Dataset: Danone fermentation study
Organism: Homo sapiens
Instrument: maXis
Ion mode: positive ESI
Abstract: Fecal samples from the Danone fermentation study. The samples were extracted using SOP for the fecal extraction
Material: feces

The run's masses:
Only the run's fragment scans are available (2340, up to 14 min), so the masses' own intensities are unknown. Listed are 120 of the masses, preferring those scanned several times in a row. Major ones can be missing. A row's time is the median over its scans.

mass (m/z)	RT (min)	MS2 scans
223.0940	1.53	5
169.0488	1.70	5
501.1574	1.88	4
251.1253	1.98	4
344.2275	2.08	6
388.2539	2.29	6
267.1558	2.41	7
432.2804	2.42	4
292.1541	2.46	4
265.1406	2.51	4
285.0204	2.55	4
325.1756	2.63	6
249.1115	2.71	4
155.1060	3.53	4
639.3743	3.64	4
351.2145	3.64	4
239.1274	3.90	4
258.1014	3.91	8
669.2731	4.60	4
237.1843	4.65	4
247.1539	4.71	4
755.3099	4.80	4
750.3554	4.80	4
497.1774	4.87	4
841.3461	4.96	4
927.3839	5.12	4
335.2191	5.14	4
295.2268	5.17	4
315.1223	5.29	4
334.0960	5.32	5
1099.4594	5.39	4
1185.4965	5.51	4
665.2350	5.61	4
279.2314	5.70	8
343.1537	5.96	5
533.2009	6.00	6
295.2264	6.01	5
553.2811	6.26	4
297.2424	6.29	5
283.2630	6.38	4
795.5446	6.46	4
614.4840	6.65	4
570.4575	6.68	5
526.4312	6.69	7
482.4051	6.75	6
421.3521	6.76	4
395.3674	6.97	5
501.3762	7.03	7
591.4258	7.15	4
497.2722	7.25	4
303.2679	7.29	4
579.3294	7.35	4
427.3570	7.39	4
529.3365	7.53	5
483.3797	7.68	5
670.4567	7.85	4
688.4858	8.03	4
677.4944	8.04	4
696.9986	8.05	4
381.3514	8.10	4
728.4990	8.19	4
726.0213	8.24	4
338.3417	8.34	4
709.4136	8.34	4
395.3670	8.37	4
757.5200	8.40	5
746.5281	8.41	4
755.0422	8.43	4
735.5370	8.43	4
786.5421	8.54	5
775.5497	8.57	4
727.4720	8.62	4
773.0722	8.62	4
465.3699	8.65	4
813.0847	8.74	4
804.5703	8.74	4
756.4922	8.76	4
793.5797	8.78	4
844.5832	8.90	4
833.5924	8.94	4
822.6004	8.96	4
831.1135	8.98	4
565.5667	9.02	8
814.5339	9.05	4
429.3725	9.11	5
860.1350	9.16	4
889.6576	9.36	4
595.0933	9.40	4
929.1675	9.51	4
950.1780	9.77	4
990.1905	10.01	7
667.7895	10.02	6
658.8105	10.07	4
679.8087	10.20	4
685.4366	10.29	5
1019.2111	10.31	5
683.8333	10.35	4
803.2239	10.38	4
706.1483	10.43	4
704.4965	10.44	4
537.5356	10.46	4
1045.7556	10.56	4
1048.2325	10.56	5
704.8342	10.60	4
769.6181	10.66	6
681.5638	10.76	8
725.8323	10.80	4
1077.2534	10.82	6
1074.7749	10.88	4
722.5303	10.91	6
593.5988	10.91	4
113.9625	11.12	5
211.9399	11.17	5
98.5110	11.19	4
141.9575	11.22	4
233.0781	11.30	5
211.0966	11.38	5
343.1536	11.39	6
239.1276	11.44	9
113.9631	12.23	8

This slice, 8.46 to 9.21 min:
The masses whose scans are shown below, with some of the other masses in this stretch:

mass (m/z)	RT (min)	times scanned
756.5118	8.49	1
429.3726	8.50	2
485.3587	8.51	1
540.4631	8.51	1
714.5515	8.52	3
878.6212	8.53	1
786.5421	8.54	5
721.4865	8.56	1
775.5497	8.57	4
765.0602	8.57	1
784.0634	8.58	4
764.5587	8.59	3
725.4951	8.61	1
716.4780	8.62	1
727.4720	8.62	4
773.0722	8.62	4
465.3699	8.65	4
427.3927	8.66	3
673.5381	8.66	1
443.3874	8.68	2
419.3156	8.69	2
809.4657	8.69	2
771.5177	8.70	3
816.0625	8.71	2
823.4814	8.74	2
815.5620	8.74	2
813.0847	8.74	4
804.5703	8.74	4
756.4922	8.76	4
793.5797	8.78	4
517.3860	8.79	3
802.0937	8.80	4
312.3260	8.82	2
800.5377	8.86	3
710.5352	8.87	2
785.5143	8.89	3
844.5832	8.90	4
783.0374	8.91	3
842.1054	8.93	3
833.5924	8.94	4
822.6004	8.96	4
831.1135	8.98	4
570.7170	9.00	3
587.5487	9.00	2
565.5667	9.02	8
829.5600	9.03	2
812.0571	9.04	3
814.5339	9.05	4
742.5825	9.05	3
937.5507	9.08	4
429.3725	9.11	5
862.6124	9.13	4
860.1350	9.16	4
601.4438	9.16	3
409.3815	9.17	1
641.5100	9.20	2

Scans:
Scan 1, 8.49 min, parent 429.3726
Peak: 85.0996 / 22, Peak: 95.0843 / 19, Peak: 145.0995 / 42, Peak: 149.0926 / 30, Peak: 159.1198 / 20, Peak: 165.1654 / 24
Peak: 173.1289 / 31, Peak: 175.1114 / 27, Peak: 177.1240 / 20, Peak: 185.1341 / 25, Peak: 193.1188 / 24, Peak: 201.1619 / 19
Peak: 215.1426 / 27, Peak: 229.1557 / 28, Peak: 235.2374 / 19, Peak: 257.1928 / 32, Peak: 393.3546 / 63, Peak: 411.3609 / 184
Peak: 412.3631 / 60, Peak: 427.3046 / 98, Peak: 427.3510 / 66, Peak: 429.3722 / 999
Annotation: Composition C29H49O2+; not identified further.

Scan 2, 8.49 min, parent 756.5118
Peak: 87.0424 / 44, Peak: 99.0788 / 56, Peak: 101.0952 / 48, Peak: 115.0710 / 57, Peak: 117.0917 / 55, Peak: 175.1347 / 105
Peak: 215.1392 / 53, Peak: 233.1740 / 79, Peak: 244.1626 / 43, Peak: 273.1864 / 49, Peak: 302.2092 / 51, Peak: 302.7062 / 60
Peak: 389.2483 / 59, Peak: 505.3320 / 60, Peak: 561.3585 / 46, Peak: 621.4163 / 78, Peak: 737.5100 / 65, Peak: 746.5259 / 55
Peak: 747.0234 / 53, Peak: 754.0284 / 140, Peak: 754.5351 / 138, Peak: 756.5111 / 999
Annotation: Best ion formula, uncertain: C41H75NO9P+. A better scan would help confirm this.

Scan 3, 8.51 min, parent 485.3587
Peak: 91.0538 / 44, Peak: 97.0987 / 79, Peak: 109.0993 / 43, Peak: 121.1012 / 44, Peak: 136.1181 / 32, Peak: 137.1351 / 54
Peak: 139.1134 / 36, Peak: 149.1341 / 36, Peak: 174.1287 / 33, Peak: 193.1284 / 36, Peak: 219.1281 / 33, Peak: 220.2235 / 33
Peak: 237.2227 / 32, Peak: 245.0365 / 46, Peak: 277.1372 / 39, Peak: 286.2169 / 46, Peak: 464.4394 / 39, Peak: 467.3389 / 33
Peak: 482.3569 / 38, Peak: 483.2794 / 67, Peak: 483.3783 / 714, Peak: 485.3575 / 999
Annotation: Best ion formula, uncertain: C29H50NaO4+. Another ion of the same compound would help confirm this.

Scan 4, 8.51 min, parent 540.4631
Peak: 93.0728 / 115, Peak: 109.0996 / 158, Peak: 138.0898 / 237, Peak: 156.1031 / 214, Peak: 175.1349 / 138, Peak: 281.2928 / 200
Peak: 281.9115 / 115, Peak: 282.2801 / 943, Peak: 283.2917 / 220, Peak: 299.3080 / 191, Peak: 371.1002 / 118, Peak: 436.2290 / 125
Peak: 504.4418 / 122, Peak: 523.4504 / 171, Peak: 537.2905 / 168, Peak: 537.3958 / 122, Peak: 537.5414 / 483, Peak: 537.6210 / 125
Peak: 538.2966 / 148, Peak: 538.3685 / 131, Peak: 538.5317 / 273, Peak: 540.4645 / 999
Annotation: Mass differences fit 2 H2O to 504.4418.

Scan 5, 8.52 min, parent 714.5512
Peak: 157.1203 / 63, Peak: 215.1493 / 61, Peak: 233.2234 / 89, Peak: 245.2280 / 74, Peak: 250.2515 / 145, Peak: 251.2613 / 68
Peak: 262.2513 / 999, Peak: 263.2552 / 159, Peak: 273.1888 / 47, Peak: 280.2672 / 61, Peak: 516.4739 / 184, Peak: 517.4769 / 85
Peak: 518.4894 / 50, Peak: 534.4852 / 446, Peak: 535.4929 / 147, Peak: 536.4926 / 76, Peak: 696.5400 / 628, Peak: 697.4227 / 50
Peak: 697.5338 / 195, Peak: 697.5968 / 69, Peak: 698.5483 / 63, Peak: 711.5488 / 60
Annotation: Tentatively the lipid HexCer 34:2;O3 (C40H75NO9, [M+H]+). Estimated probability 0.59.
Peak formulas, by exact mass:
- m/z 696.5400 C40H74NO8+
- m/z 534.4852 C34H64NO3+
- m/z 518.4894 C34H64NO2+
- m/z 516.4739 C34H62NO2+
- m/z 262.2513 C18H32N+
- m/z 250.2515 C17H32N+

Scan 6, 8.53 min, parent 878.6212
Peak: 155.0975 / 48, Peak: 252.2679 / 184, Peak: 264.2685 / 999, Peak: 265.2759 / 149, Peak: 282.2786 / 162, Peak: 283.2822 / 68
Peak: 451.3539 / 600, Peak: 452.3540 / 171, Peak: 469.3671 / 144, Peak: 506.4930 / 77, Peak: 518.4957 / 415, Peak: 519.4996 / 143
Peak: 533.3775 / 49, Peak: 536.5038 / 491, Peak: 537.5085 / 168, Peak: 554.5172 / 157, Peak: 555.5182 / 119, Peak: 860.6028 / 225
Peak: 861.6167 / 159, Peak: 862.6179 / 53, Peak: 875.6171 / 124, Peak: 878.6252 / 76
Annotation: Tentatively the lipid Hex2Cer 34:1;O3 (C46H87NO14, [M+H]+). Estimated probability 0.84.
Peak formulas, by exact mass:
- m/z 878.6252 C46H88NO14+ (precursor)
- m/z 861.6167 C46H87NO13+•
- m/z 860.6028 C46H86NO13+
- m/z 536.5038 C34H66NO3+
- m/z 506.4930 C33H64NO2+
- m/z 469.3671 C31H49O3+
- m/z 452.3540 C23H50NO7+
- m/z 451.3539 C31H47O2+
- m/z 282.2786 C18H36NO+
- m/z 264.2685 C18H34N+
- m/z 252.2679 C17H34N+

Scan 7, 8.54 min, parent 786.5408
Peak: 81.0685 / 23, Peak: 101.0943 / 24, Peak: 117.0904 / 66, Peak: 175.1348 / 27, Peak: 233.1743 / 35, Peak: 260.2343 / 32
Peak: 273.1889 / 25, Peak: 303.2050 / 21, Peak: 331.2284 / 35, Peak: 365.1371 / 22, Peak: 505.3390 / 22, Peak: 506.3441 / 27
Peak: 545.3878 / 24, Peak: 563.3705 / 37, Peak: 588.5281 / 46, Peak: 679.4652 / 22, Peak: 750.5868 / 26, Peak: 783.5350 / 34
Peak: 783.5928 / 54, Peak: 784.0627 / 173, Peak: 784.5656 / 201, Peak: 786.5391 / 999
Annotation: Best ion formula, uncertain: C46H77NO7P+. A better scan would help confirm this.

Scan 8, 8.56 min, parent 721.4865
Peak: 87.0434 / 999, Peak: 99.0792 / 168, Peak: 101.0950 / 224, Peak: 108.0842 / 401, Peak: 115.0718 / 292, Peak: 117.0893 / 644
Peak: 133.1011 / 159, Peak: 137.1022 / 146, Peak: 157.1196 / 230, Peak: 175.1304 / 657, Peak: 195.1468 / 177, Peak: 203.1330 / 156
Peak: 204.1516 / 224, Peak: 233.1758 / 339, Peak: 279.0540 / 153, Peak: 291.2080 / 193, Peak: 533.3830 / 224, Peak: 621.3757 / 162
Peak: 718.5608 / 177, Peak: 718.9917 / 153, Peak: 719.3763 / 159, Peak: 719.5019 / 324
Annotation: Best ion formula, uncertain: C39H70NaO10+. A better scan would help confirm this.

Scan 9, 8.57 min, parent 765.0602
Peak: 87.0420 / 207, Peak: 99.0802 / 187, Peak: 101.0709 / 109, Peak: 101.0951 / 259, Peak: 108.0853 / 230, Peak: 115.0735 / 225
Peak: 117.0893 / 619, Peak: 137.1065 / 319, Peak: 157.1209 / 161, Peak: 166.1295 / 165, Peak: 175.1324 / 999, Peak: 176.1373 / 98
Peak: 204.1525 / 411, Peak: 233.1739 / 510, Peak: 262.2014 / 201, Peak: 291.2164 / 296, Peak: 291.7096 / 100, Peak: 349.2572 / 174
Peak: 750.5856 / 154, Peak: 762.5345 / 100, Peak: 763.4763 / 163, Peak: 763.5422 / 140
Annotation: Low-mass fragments fit 137.1065 C8H13N2+, 101.0709 C4H9N2O+, 99.0802 C6H11O+.

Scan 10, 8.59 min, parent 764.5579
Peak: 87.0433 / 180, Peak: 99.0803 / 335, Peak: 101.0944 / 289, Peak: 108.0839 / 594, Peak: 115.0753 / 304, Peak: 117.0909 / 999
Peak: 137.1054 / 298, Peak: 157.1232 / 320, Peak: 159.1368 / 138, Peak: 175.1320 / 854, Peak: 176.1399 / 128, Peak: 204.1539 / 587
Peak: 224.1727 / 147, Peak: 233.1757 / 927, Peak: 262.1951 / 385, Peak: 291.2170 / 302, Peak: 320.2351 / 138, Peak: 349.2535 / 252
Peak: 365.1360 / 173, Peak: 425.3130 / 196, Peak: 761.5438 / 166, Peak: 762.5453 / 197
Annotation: Tentatively the lipid PC 36:4 (C44H80NO8P, [M+H-H2O]+). A better scan would help confirm this. Estimated probability 0.68.
Peak formulas, by exact mass:
- m/z 233.1757 C15H23NO+•
- m/z 175.1320 C9H19O3+
- m/z 159.1368 C9H19O2+
- m/z 117.0909 C6H13O2+
- m/z 115.0753 C6H11O2+
- m/z 99.0803 C6H11O+
- m/z 87.0433 C4H7O2+

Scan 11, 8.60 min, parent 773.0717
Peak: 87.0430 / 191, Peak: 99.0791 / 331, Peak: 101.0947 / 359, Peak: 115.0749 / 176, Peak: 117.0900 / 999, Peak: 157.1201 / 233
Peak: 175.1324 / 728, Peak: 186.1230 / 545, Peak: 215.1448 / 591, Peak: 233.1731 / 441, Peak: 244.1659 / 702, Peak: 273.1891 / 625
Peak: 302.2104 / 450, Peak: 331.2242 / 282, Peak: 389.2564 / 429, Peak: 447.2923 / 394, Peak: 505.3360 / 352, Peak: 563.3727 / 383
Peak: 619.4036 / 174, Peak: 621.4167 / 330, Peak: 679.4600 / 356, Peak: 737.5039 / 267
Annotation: Low-mass fragments fit 87.0430 C4H7O2+.

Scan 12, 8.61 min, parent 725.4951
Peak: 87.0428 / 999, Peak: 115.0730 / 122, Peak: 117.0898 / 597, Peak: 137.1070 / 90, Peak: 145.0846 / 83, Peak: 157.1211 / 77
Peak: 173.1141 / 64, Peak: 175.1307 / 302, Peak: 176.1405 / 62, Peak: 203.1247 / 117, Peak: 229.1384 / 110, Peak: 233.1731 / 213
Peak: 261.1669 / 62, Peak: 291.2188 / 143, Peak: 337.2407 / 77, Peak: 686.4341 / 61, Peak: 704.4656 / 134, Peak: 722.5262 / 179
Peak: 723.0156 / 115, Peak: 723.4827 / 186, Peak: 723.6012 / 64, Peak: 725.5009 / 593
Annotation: Low-mass fragments fit 137.1070 C8H13N2+, 87.0428 C4H7O2+.

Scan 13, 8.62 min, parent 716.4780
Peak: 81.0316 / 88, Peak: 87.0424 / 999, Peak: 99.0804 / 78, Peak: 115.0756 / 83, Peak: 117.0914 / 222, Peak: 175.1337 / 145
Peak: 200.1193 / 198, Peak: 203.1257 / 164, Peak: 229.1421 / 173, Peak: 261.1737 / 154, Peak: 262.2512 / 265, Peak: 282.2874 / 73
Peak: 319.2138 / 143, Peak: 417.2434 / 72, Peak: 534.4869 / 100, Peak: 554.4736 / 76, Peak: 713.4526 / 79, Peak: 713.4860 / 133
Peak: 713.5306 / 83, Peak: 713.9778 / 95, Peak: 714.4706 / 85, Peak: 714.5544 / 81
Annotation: Low-mass fragments fit 117.0914 C6H13O2+, 115.0756 C6H11O2+, 99.0804 C6H11O+.

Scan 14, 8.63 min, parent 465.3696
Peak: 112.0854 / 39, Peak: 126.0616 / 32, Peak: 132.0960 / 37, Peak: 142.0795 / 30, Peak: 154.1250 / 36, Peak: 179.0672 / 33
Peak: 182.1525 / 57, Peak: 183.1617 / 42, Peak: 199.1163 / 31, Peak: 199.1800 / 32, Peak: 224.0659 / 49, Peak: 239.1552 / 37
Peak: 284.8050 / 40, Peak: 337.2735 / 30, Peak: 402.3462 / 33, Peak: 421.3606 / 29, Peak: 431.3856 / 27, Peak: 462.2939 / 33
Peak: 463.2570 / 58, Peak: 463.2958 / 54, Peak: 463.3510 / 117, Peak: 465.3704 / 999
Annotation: Best ion formula, uncertain: C30H50NaO2+. A better scan would help confirm this.

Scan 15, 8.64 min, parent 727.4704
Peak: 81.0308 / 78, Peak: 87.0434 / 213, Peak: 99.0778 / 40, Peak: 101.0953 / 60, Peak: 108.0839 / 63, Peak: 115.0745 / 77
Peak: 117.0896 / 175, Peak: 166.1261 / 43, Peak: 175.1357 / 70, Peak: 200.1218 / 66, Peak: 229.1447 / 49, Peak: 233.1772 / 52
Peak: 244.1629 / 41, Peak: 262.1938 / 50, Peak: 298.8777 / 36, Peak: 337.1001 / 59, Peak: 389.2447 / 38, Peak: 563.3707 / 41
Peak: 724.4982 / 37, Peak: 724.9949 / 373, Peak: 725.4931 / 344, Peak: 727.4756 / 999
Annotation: Low-mass fragments fit 87.0434 C4H7O2+.

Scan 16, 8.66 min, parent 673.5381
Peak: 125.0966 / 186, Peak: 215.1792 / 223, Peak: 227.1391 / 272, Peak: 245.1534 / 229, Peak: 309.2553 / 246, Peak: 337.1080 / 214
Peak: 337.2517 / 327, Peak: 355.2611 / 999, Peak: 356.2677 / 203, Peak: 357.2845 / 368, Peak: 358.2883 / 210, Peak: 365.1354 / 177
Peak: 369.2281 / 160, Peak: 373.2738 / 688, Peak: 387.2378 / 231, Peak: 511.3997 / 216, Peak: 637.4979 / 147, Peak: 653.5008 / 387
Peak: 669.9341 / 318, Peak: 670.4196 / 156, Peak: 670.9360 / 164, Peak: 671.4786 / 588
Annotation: Best ion formula, uncertain: C42H73O6+.

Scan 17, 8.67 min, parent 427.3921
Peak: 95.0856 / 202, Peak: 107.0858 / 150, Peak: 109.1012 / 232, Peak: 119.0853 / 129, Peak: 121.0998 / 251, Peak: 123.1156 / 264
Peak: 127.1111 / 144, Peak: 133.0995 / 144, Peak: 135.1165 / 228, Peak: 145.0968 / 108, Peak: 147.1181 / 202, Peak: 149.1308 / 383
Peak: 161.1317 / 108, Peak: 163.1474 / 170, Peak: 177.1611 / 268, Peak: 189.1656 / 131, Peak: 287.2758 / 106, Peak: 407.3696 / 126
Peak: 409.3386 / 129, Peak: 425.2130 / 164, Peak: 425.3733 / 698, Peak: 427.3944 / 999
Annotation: Composition C30H51O+; not identified further.

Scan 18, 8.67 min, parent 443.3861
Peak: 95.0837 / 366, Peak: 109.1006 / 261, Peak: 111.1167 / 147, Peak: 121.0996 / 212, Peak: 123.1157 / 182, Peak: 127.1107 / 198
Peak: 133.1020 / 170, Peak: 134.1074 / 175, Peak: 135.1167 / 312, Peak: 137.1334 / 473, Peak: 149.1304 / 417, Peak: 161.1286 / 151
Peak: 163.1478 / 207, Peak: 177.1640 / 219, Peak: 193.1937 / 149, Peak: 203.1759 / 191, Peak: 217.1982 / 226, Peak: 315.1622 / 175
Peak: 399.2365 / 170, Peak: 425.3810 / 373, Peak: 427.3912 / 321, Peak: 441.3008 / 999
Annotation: Composition C30H51O2+; not identified further. A better scan would help confirm this.

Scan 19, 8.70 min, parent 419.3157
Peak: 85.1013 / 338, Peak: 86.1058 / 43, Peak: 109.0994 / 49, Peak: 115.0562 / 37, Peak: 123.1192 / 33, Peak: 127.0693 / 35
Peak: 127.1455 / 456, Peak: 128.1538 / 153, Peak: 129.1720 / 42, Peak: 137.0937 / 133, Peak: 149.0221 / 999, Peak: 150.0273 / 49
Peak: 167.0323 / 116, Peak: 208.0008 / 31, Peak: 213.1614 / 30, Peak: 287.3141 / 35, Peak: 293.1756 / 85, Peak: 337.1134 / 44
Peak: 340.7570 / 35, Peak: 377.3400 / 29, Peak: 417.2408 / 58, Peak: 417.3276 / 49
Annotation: Likely formula C26H42O4 ([M+H]+, ion C26H43O4+). A better scan would help confirm this. Estimated probability 0.81.
Peak formulas, by exact mass:
- m/z 167.0323 C8H7O4+
- m/z 149.0221 C8H5O3+
- m/z 85.1013 C6H13+
Chance of each structure for C26H42O4 [M+H]+:
- Diisononyl phthalate, CC(C)CCCCCCOC(=O)c1ccccc1C(=O)OCCCCCCC(C)C 23%
- bis(4,5-dimethylheptyl) benzene-1,2-dicarboxylate, CCC(C)C(C)CCCOC(=O)c1ccccc1C(=O)OCCCC(C)C(C)CC 4%
- CCCC(C)(C)CCCOC(=O)c1ccccc1C(=O)OCCCC(C)CC(C)C 3%
- Bis(3,5,5-trimethylhexyl) phthalate, CC(CCOC(=O)c1ccccc1C(=O)OCCC(C)CC(C)(C)C)CC(C)(C)C 3%
- none of these 67%

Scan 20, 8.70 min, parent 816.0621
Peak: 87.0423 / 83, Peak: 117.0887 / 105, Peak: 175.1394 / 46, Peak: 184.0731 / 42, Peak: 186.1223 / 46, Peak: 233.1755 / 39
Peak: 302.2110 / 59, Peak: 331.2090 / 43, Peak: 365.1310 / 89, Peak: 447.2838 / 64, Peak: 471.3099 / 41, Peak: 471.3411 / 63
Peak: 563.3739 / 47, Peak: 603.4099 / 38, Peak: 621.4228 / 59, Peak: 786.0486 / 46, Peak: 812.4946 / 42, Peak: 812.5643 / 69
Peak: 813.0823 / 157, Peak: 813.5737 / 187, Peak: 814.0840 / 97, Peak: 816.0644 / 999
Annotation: Mass differences fit CH2O to 786.0486.

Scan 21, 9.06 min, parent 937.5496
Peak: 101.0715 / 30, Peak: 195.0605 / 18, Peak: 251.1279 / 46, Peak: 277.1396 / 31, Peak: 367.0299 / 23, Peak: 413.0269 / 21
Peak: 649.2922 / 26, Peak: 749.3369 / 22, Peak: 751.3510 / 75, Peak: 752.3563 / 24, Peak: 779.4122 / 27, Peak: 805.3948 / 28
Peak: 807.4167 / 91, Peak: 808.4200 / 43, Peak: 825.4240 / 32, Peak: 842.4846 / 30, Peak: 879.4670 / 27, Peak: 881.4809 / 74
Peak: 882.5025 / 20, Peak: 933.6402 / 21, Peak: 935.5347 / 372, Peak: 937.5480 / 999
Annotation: Mass differences fit C4H8 to 881.4809. Low-mass fragments fit 101.0715 C4H9N2O+.

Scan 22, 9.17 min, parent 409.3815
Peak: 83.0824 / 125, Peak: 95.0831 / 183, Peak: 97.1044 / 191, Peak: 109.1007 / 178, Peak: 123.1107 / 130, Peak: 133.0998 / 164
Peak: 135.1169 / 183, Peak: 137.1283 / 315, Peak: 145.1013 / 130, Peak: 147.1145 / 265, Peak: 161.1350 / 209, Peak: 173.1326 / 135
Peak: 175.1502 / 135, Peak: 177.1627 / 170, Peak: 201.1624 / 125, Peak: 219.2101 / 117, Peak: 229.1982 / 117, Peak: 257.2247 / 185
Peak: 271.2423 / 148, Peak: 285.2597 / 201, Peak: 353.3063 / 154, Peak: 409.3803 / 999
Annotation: Best ion formula, uncertain: C30H49+.

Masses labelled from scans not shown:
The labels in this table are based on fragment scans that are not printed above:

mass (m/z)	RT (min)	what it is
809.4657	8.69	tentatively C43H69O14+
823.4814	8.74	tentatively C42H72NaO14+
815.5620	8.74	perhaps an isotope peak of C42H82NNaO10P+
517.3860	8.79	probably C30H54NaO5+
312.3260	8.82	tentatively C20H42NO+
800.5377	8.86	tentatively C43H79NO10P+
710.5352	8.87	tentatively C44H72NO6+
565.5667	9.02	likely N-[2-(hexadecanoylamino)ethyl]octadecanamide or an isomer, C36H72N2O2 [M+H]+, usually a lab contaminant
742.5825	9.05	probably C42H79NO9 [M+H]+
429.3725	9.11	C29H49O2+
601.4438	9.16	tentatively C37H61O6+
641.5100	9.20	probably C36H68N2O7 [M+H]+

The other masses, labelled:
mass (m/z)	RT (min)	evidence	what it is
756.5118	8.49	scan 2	tentatively C41H75NO9P+
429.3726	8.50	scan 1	probably C29H49O2+
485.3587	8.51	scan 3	tentatively C29H50NaO4+
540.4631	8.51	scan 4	unlabelled
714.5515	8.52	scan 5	tentatively HexCer 34:2;O3, C40H75NO9 [M+H]+
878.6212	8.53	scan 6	tentatively Hex2Cer 34:1;O3, C46H87NO14 [M+H]+
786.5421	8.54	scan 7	tentatively C46H77NO7P+
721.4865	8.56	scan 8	tentatively C39H70NaO10+
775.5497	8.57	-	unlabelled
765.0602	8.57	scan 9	unlabelled
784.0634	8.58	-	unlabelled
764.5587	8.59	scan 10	tentatively PC 36:4, C44H80NO8P [M+H-H2O]+
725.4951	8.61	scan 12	unlabelled
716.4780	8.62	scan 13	unlabelled
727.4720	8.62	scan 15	unlabelled
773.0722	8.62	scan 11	unlabelled
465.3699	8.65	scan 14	tentatively C30H50NaO2+
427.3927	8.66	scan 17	probably C30H51O+
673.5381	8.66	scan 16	tentatively C42H73O6+
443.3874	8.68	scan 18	probably C30H51O2+
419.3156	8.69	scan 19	probably C26H42O4 [M+H]+
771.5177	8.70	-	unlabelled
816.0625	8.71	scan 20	unlabelled
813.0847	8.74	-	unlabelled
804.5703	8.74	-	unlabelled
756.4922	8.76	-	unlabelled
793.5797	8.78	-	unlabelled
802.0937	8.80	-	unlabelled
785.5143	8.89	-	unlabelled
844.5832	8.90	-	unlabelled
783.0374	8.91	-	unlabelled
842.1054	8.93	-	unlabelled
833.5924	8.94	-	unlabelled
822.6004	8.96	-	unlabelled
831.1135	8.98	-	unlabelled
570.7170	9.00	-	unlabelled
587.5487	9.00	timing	probably [M+Na]+ of the molecule that gives 565.5667 (likely N-[2-(hexadecanoylamino)ethyl]octadecanamide or an isomer), usually a lab contaminant
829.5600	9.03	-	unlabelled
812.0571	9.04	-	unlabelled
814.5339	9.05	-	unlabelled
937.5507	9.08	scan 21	unlabelled
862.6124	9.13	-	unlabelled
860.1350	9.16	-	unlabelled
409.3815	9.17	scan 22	tentatively C30H49+

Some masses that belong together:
- At 9.02 min, 2 masses probably come from one molecule, likely N-[2-(hexadecanoylamino)ethyl]octadecanamide or an isomer (C36H72N2O2), usually a lab contaminant: 565.5667 [M+H]+ and 587.5487 [M+Na]+.